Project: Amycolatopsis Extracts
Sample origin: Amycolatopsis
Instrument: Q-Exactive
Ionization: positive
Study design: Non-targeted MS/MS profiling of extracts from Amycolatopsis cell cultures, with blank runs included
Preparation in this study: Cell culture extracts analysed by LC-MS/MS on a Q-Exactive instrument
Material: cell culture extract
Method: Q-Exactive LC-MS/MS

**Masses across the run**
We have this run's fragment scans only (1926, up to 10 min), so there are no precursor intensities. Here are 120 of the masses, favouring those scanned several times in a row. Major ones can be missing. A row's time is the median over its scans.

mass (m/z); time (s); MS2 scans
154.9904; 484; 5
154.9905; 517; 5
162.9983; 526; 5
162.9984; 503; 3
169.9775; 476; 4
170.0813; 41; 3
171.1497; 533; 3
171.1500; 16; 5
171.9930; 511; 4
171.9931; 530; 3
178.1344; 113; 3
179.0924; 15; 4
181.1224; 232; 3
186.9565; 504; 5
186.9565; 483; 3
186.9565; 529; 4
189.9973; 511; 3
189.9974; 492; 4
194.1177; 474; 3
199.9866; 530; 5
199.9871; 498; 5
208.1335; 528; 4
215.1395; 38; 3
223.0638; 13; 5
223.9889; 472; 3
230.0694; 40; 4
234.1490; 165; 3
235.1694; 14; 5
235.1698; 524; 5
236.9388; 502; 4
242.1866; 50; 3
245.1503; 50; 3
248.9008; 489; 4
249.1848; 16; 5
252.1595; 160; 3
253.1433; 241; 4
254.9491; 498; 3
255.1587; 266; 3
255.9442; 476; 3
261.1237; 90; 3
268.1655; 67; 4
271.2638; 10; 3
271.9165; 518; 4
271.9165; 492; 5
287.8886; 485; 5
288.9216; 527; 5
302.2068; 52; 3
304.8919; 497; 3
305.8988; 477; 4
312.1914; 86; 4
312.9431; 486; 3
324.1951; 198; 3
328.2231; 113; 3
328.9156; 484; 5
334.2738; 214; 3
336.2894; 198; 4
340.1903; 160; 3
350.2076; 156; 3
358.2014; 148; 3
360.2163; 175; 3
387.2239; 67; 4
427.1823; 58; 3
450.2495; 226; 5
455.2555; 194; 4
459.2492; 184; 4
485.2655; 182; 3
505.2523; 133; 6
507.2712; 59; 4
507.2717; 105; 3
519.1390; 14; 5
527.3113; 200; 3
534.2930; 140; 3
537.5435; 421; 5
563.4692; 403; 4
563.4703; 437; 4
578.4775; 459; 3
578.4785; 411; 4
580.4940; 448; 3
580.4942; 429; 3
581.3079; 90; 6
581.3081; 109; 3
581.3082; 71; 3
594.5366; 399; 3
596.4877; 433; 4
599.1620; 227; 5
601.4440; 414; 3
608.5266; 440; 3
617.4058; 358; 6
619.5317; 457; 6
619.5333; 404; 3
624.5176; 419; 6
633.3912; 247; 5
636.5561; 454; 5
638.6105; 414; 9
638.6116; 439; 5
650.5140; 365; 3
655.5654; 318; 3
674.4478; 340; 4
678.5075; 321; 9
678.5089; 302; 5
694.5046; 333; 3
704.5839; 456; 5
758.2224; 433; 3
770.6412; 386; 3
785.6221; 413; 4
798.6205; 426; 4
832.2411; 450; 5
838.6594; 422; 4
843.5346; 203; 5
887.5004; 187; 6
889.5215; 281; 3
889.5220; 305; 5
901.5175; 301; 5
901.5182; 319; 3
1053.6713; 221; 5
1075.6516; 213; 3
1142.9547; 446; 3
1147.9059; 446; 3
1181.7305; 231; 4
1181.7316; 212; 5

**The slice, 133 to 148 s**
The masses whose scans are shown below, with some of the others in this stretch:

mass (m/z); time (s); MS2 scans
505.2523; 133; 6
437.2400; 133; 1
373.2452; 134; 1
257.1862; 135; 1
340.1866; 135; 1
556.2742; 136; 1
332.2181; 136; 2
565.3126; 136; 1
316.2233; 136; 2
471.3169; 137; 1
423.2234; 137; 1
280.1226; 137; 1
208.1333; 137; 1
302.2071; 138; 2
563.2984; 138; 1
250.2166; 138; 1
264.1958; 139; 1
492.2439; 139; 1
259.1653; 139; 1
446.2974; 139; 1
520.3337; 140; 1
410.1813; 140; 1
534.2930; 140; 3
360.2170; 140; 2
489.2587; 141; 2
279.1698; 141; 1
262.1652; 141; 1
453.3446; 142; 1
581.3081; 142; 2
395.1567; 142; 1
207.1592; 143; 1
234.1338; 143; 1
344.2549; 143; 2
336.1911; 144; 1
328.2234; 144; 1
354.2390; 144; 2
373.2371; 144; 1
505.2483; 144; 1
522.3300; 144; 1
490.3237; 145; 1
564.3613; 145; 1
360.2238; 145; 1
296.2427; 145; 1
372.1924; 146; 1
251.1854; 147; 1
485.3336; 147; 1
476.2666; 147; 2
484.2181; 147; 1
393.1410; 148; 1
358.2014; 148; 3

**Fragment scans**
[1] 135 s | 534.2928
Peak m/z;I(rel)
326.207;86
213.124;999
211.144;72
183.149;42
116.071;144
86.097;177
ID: C26H40N5O7+; most likely C26H39N5O7 as [M+H]+. No structure assigned. (p = 0.95).
Peak formulas, by exact mass: 86.097 C5H12N+ | 116.071 C5H10NO2+ | 183.149 C10H19N2O+ | 211.144 C11H19N2O2+ | 213.124 C10H17N2O3+ | 326.207 C16H28N3O4+

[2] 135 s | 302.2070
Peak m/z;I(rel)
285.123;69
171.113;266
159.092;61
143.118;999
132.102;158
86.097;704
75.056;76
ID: C14H28N3O4+; most likely C14H27N3O4 as [M+H]+. No structure assigned. (p = 0.99).
Peak formulas, by exact mass: 75.056 C2H7N2O+ | 86.097 C5H12N+ | 132.102 C6H14NO2+ | 143.118 C7H15N2O+ | 159.092 C10H11N2+ | 171.113 C8H15N2O2+
Chance of each structure for C14H27N3O4 [M+H]+: 0.13 CC(C)CC(N)C(=O)NCC(=O)NC(CC(C)C)C(=O)O | 0.08 Leu-Gly-Ile, CCC(C)C(NC(=O)CNC(=O)C(N)CC(C)C)C(=O)O | 0.07 Ile-Gly-Leu, CCC(C)C(N)C(=O)NCC(=O)NC(CC(C)C)C(=O)O | 0.05 Ile-Gly-Ile, CCC(C)C(N)C(=O)NCC(=O)NC(C(=O)O)C(C)CC | 0.67 not listed

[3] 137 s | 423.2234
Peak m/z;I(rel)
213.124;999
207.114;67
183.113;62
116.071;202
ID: C20H31N4O6+; most likely C20H30N4O6 as [M+H]+. No structure assigned. (p = 0.86). Class: Polypeptides. A better scan would help confirm this.
Peak formulas, by exact mass: 116.071 C5H10NO2+ | 183.113 C9H15N2O2+ | 207.114 C11H15N2O2+ | 213.124 C10H17N2O3+

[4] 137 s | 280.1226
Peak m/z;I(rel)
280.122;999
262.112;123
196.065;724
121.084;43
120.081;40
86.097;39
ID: C12H18N5OS+; most likely C12H17N5OS as [M+H]+. No structure assigned. (p = 0.88).
Peak formulas, by exact mass: 86.097 C5H12N+ | 120.081 C8H10N+ | 196.065 C7H10N5S+ | 262.112 C12H16N5S+ | 280.122 C12H18N5OS+ precursor
Chance of each structure for C12H17N5OS [M+H]+: 0.41 CSc1nc(NCC=C(C)CO)c2c(ncn2C)n1 | 0.06 CSc1nc(N(C)CC=C(C)CO)c2[nH]cnc2n1 (in silico) | 0.53 not listed

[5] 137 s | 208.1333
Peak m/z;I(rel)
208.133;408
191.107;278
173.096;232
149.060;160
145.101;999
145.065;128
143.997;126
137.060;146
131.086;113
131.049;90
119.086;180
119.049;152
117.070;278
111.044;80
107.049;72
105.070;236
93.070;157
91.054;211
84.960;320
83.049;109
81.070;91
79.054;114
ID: Ion formula C12H18NO2+; adduct and structure open. (p = 0.99).
Peak formulas, by exact mass: 79.054 C6H7+ | 81.070 C6H9+ | 83.049 C5H7O+ | 91.054 C7H7+ | 93.070 C7H9+ | 105.070 C8H9+ | 107.049 C7H7O+ | 111.044 C6H7O2+ | 117.070 C9H9+ | 119.049 C8H7O+ | 119.086 C9H11+ | 131.049 C9H7O+ | 131.086 C10H11+ | 137.060 C8H9O2+ | 145.065 C10H9O+ | 145.101 C11H13+ | 149.060 C9H9O2+ | 173.096 C12H13O+ | 191.107 C12H15O2+ | 208.133 C12H18NO2+ precursor

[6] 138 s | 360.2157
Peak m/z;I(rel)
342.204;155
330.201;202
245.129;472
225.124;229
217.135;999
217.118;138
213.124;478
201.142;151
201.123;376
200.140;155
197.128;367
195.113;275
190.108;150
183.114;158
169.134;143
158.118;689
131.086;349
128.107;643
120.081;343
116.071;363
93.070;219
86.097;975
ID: Precursor loses H2O to 342.204. Small ions: 131.086 C10H11+, 120.081 C8H10N+, 116.071 C5H10NO2+, 93.070 C7H9+, 86.097 C5H12N+. Possible markers: 120.081 (phenylalanine immonium), 86.097 (leucine or isoleucine immonium).

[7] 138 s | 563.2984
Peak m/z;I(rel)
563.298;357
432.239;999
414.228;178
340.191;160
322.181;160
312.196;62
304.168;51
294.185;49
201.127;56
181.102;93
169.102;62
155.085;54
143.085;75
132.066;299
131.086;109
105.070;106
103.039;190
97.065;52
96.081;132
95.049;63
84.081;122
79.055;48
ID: Ion formula probably C29H43N2O9+. This ion alone may not settle the call. (p = 0.75).
Peak formulas, by exact mass: 79.055 C6H7+ | 84.081 C5H10N+ | 95.049 C6H7O+ | 96.081 C6H10N+ | 97.065 C6H9O+ | 103.039 C4H7O3+ | 105.070 C8H9+ | 131.086 C10H11+ | 132.066 C5H10NO3+ | 143.085 C11H11+ | 155.085 C12H11+ | 169.102 C13H13+ | 181.102 C14H13+ | 201.127 C14H17O+ | 294.185 C20H24NO+ | 304.168 C21H22NO+ | 312.196 C20H26NO2+ | 322.181 C21H24NO2+ | 340.191 C21H26NO3+ | 414.228 C24H32NO5+ | 432.239 C24H34NO6+ | 563.298 C29H43N2O9+ precursor

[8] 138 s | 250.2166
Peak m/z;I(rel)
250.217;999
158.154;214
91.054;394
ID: C16H28NO+; most likely C16H28NO as [M]+. No structure assigned. (p = 0.86). Class: Benzene and substituted derivatives.
Peak formulas, by exact mass: 91.054 C7H7+ | 158.154 C9H20NO+ | 250.217 C16H28NO+ precursor
Chance of each structure for C16H28NO [M]+: 0.21 C[N+](C)(CCCCCCCO)Cc1ccccc1 (in silico) | 0.79 not listed

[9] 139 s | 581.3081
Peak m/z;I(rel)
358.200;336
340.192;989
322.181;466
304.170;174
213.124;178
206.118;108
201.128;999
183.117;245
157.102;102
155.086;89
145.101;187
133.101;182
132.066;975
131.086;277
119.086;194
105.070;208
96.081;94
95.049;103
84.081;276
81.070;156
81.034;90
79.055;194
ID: C29H45N2O10+; most likely C29H44N2O10 as [M+H]+. No structure assigned. (p = 0.82).
Peak formulas, by exact mass: 79.055 C6H7+ | 81.034 C5H5O+ | 81.070 C6H9+ | 84.081 C5H10N+ | 95.049 C6H7O+ | 96.081 C6H10N+ | 105.070 C8H9+ | 119.086 C9H11+ | 131.086 C10H11+ | 132.066 C5H10NO3+ | 133.101 C10H13+ | 145.101 C11H13+ | 155.086 C12H11+ | 157.102 C12H13+ | 183.117 C14H15+ | 201.128 C14H17O+ | 206.118 C12H16NO2+ | 213.124 C10H17N2O3+ | 304.170 C21H22NO+ | 340.192 C21H26NO3+

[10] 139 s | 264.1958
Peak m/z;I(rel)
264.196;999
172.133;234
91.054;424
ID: C16H26NO2+; most likely C16H26NO2 as [M]+. No structure assigned. (p = 0.90). Class: Benzene and substituted derivatives.
Peak formulas, by exact mass: 91.054 C7H7+ | 172.133 C9H18NO2+ | 264.196 C16H26NO2+ precursor
Chance of each structure for C16H26NO2 [M]+: 0.18 C[N+](C)(CCCCCCC(=O)O)Cc1ccccc1 (in silico) | 0.82 not listed

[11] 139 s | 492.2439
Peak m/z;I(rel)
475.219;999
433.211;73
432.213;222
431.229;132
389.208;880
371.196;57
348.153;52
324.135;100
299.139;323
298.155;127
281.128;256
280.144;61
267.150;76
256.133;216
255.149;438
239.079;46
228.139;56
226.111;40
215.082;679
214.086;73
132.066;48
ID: Precursor loses NH3 to 475.219.

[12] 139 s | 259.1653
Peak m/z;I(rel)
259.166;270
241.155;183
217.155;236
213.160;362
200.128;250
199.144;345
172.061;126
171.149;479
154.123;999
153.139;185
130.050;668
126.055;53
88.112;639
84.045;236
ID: C12H23N2O4+; most likely C12H22N2O4 as [M+H]+. No structure assigned. (p = 0.99). Class: Carboxylic acids and derivatives.
Peak formulas, by exact mass: 84.045 C4H6NO+ | 88.112 C5H14N+ | 126.055 C6H8NO2+ | 130.050 C5H8NO3+ | 153.139 C9H17N2+ | 154.123 C9H16NO+ | 171.149 C9H19N2O+ | 172.061 C7H10NO4+ | 199.144 C10H19N2O2+ | 200.128 C10H18NO3+ | 213.160 C11H21N2O2+ | 217.155 C10H21N2O3+ | 241.155 C12H21N2O3+ | 259.166 C12H23N2O4+ precursor
Chance of each structure for C12H22N2O4 [M+H]+: 0.09 CCCCCNC(=O)CCC(NC(C)=O)C(=O)O (in silico) | 0.04 CC(=O)NC(CCC(=O)NCCC(C)C)C(=O)O (in silico) | 0.87 not listed

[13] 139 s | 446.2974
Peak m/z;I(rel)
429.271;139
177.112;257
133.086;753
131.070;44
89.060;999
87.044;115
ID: C19H44NO10+; most likely C19H40O10 as [M+NH4]+. No structure assigned. (p = 0.99). Class: Organooxygen compounds.
Peak formulas, by exact mass: 87.044 C4H7O2+ | 89.060 C4H9O2+ | 131.070 C6H11O3+ | 133.086 C6H13O3+ | 177.112 C8H17O4+ | 429.271 C19H41O10+
Chance of each structure for C19H40O10 [M+NH4]+: 0.27 CC(O)COCCOCCOCCOCCOCCOCCOCCOCCO | 0.09 CC(CO)OCCOCCOCCOCCOCCOCCOCCOCCO (in silico) | 0.07 nonaethylene glycol monomethyl ether, COCCOCCOCCOCCOCCOCCOCCOCCOCCO | 0.04 OCCCOCCOCCOCCOCCOCCOCCOCCOCCO (in silico) | 0.53 not listed

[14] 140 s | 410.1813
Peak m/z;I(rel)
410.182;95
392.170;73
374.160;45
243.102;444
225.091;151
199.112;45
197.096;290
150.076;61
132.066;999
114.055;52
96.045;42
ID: Ion formula probably C20H28NO8+. (p = 0.89).
Peak formulas, by exact mass: 150.076 C5H12NO4+ | 197.096 C14H13O+ | 199.112 C14H15O+ | 225.091 C15H13O2+ | 243.102 C15H15O3+ | 374.160 C20H24NO6+ | 392.170 C20H26NO7+ | 410.182 C20H28NO8+ precursor

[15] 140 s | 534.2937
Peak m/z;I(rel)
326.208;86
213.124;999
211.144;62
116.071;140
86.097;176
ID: C26H40N5O7+; most likely C26H39N5O7 as [M+H]+. No structure assigned. (p = 0.92).
Peak formulas, by exact mass: 86.097 C5H12N+ | 116.071 C5H10NO2+ | 211.144 C11H19N2O2+ | 213.124 C10H17N2O3+ | 326.208 C16H28N3O4+

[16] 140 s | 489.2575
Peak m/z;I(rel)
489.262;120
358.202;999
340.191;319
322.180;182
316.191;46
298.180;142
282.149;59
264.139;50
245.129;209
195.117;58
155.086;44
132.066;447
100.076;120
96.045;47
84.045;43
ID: Ion formula C26H37N2O7+; adduct and structure open. (p = 0.99). Class: Organooxygen compounds.
Peak formulas, by exact mass: 84.045 C4H6NO+ | 96.045 C5H6NO+ | 100.076 C5H10NO+ | 132.066 C5H10NO3+ | 155.086 C12H11+ | 195.117 C15H15+ | 245.129 C14H17N2O2+ | 264.139 C18H18NO+ | 282.149 C18H20NO2+ | 298.180 C19H24NO2+ | 316.191 C19H26NO3+ | 322.180 C21H24NO2+ | 340.191 C21H26NO3+ | 358.202 C21H28NO4+ | 489.262 C26H37N2O7+ precursor
Chance of each structure for C26H38N2O8 [M+H-H2O]+: 0.24 Macrotermycin D, CC1CNC(=O)C2C3C=CC(C)(O)C(OC4OCC(O)C(O)C4N)C=CC=CC3C=CC2C(O)C1O | 0.08 Macrotermycin C, CC1CNC(=O)C=CC=CC(C)(O)C(OC2OCC(O)C(O)C2N)C=CC=CC=CC=CC(O)C1O | 0.68 not listed

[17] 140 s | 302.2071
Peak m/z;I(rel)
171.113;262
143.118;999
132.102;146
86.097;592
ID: C14H28N3O4+; most likely C14H27N3O4 as [M+H]+. No structure assigned. (p = 0.99).
Peak formulas, by exact mass: 86.097 C5H12N+ | 132.102 C6H14NO2+ | 143.118 C7H15N2O+ | 171.113 C8H15N2O2+
Chance of each structure for C14H27N3O4 [M+H]+: 0.17 Gly-Ile-Ile, CCC(C)C(NC(=O)C(NC(=O)CN)C(C)CC)C(=O)O | 0.05 Gly-Leu-Ile, CCC(C)C(NC(=O)C(CC(C)C)NC(=O)CN)C(=O)O | 0.04 Gly-Ile-Leu, CCC(C)C(NC(=O)CN)C(=O)NC(CC(C)C)C(=O)O | 0.74 not listed

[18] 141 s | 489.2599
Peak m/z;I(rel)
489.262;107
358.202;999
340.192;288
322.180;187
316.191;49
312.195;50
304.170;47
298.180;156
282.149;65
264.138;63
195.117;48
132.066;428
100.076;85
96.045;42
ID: Ion formula C26H37N2O7+; adduct and structure open. (p = 0.99). Class: Organooxygen compounds.
Peak formulas, by exact mass: 96.045 C5H6NO+ | 100.076 C5H10NO+ | 132.066 C5H10NO3+ | 195.117 C15H15+ | 264.138 C18H18NO+ | 282.149 C18H20NO2+ | 298.180 C19H24NO2+ | 312.195 C20H26NO2+ | 316.191 C19H26NO3+ | 322.180 C21H24NO2+ | 340.192 C21H26NO3+ | 358.202 C21H28NO4+ | 489.262 C26H37N2O7+ precursor
Chance of each structure for C26H38N2O8 [M+H-H2O]+: 0.24 Macrotermycin D, CC1CNC(=O)C2C3C=CC(C)(O)C(OC4OCC(O)C(O)C4N)C=CC=CC3C=CC2C(O)C1O | 0.08 Macrotermycin C, CC1CNC(=O)C=CC=CC(C)(O)C(OC2OCC(O)C(O)C2N)C=CC=CC=CC=CC(O)C1O | 0.68 not listed

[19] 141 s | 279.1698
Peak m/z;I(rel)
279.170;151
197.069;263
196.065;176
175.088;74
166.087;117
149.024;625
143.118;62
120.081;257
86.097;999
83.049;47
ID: C15H23N2O3+; most likely C15H22N2O3 as [M+H]+. No structure assigned. (p = 0.95). Class: Carboxylic acids and derivatives.
Peak formulas, by exact mass: 83.049 C5H7O+ | 86.097 C5H12N+ | 120.081 C8H10N+ | 143.118 C7H15N2O+ | 149.024 C8H5O3+ | 166.087 C9H12NO2+ | 175.088 C10H11N2O+ | 279.170 C15H23N2O3+ precursor
Chance of each structure for C15H22N2O3 [M+H]+: 0.17 H-Ile-Phe, CCC(C)C(N)C(=O)NC(Cc1ccccc1)C(=O)O | 0.06 H-Leu-Phe-OH, CC(C)CC(N)C(=O)NC(Cc1ccccc1)C(=O)O | 0.77 not listed

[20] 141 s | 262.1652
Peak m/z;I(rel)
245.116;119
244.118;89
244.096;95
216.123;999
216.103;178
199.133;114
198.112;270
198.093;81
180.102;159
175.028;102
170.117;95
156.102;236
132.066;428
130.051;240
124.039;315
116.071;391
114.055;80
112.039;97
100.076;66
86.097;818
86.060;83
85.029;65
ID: C12H24NO5+; most likely C12H23NO5 as [M+H]+. No structure assigned. (p = 0.82). Class: Carboxylic acids and derivatives.
Peak formulas, by exact mass: 85.029 C4H5O2+ | 86.060 C4H8NO+ | 86.097 C5H12N+ | 100.076 C5H10NO+ | 112.039 C5H6NO2+ | 114.055 C5H8NO2+ | 116.071 C5H10NO2+ | 124.039 C6H6NO2+ | 130.051 C5H8NO3+ | 132.066 C5H10NO3+ | 156.102 C8H14NO2+ | 170.117 C9H16NO2+ | 180.102 C10H14NO2+ | 198.112 C10H16NO3+ | 199.133 C11H19O3+ | 216.123 C10H18NO4+

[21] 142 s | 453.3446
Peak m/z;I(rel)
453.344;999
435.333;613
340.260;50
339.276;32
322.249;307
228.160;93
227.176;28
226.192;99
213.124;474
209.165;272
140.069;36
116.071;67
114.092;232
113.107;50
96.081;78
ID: Ion formula C24H45N4O4+; adduct and structure open. (p = 0.99). Class: Lactams.
Peak formulas, by exact mass: 96.081 C6H10N+ | 113.107 C6H13N2+ | 114.092 C6H12NO+ | 116.071 C5H10NO2+ | 209.165 C12H21N2O+ | 213.124 C10H17N2O3+ | 226.192 C12H24N3O+ | 227.176 C12H23N2O2+ | 228.160 C12H22NO3+ | 322.249 C18H32N3O2+ | 339.276 C18H35N4O2+ | 340.260 C18H34N3O3+ | 435.333 C24H43N4O3+ | 453.344 C24H45N4O4+ precursor

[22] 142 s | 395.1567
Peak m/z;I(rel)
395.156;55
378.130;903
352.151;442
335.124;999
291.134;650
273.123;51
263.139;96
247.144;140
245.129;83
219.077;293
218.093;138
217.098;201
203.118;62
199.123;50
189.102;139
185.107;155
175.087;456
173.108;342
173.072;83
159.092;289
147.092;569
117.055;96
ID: Ion formula C17H23N4O7+; adduct and structure open. (p = 0.93).
Peak formulas, by exact mass: 117.055 C5H9O3+ | 147.092 C9H11N2+ | 159.092 C10H11N2+ | 173.072 C10H9N2O+ | 173.108 C11H13N2+ | 175.087 C10H11N2O+ | 185.107 C12H13N2+ | 189.102 C11H13N2O+ | 199.123 C13H15N2+ | 203.118 C12H15N2O+ | 217.098 C12H13N2O2+ | 218.093 C11H12N3O2+ | 219.077 C11H11N2O3+ | 245.129 C14H17N2O2+ | 247.144 C14H19N2O2+ | 263.139 C14H19N2O3+ | 273.123 C15H17N2O3+ | 291.134 C15H19N2O4+ | 335.124 C16H19N2O6+ | 352.151 C16H22N3O6+ | 378.130 C17H20N3O7+ | 395.156 C17H23N4O7+ precursor

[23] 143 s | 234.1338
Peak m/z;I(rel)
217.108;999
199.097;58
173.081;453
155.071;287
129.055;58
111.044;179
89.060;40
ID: Ion formula C10H20NO5+; adduct and structure open. (p = 1.00).
Peak formulas, by exact mass: 89.060 C4H9O2+ | 111.044 C6H7O2+ | 129.055 C6H9O3+ | 155.071 C8H11O3+ | 173.081 C8H13O4+ | 199.097 C10H15O4+ | 217.108 C10H17O5+

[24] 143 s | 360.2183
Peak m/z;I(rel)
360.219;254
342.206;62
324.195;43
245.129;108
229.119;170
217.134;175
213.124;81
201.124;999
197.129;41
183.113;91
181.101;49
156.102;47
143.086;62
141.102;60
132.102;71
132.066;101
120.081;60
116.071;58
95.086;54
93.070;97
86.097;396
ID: Small ions: 143.086 C11H11+, 132.066 C5H10NO3+, 120.081 C8H10N+, 116.071 C5H10NO2+, 95.086 C7H11+, 93.070 C7H9+, 86.097 C5H12N+. Possible markers: 86.097 (leucine or isoleucine immonium).

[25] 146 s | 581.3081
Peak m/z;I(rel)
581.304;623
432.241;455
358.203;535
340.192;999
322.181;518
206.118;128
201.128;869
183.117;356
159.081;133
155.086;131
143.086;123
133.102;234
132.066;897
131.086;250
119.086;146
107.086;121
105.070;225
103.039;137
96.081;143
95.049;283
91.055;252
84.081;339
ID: C29H45N2O10+; most likely C29H44N2O10 as [M+H]+. No structure assigned. (p = 0.82).
Peak formulas, by exact mass: 84.081 C5H10N+ | 91.055 C7H7+ | 95.049 C6H7O+ | 96.081 C6H10N+ | 103.039 C4H7O3+ | 105.070 C8H9+ | 107.086 C8H11+ | 119.086 C9H11+ | 131.086 C10H11+ | 132.066 C5H10NO3+ | 133.102 C10H13+ | 143.086 C11H11+ | 155.086 C12H11+ | 159.081 C11H11O+ | 183.117 C14H15+ | 201.128 C14H17O+ | 206.118 C12H16NO2+ | 340.192 C21H26NO3+ | 358.203 C21H28NO4+ | 581.304 C29H45N2O10+ precursor

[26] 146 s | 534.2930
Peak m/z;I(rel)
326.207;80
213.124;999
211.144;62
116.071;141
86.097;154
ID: C26H40N5O7+; most likely C26H39N5O7 as [M+H]+. No structure assigned. (p = 0.95).
Peak formulas, by exact mass: 86.097 C5H12N+ | 116.071 C5H10NO2+ | 211.144 C11H19N2O2+ | 213.124 C10H17N2O3+ | 326.207 C16H28N3O4+

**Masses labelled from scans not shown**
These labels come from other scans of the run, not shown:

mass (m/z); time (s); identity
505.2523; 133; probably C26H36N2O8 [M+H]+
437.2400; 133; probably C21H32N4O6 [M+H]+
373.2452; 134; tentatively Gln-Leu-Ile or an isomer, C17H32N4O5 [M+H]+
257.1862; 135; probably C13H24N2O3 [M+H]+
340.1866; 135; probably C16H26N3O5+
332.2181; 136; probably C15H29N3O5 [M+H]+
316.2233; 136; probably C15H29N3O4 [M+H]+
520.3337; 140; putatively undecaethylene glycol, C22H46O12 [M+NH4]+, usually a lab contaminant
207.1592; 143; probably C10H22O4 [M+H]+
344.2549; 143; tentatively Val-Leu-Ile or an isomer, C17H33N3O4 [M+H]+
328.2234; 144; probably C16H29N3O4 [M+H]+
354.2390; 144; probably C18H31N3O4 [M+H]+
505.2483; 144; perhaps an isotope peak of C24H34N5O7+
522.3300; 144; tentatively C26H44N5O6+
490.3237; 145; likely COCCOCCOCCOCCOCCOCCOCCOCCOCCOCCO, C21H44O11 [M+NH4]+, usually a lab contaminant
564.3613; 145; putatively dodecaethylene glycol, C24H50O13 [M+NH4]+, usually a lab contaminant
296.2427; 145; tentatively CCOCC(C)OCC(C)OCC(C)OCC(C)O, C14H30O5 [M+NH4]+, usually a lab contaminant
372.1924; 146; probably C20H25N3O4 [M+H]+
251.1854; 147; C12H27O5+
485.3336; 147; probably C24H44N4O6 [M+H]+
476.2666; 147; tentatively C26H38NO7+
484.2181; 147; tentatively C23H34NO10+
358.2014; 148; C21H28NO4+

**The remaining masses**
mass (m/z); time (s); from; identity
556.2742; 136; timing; probably [M+Na]+ of the molecule that gives 534.2930 (C26H39N5O7)
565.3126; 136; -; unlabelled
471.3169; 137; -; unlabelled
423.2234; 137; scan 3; probably C20H30N4O6 [M+H]+
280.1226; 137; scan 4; probably C12H17N5OS [M+H]+
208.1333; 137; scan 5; C12H18NO2+
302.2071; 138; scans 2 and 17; probably C14H27N3O4 [M+H]+
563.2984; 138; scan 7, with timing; probably [M+H-H2O]+ of the molecule that gives 581.3081 (C29H44N2O10)
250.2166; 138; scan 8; probably C16H28NO [M]+
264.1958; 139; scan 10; probably C16H26NO2 [M]+
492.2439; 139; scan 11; unlabelled
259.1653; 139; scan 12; probably C12H22N2O4 [M+H]+
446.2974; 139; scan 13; probably C19H40O10 [M+NH4]+
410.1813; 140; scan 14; tentatively C20H28NO8+
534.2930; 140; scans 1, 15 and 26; probably C26H39N5O7 [M+H]+
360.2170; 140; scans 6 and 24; unlabelled
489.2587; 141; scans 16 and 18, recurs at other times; C26H37N2O7+ (perhaps background, or a peak's tail)
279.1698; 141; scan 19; probably C15H22N2O3 [M+H]+
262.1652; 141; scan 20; probably C12H23NO5 [M+H]+
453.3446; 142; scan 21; C24H45N4O4+
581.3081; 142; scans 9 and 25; probably C29H44N2O10 [M+H]+
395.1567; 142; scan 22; C17H23N4O7+
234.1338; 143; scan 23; C10H20NO5+
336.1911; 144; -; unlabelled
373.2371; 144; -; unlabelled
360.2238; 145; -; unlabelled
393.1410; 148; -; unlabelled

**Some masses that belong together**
- At 140 s, 2 masses probably come from one molecule, C26H39N5O7: 534.2930 [M+H]+ and 556.2742 [M+Na]+.
- At 142 s, 2 masses probably come from one molecule, C29H44N2O10: 581.3081 [M+H]+ and 563.2984 [M+H-H2O]+.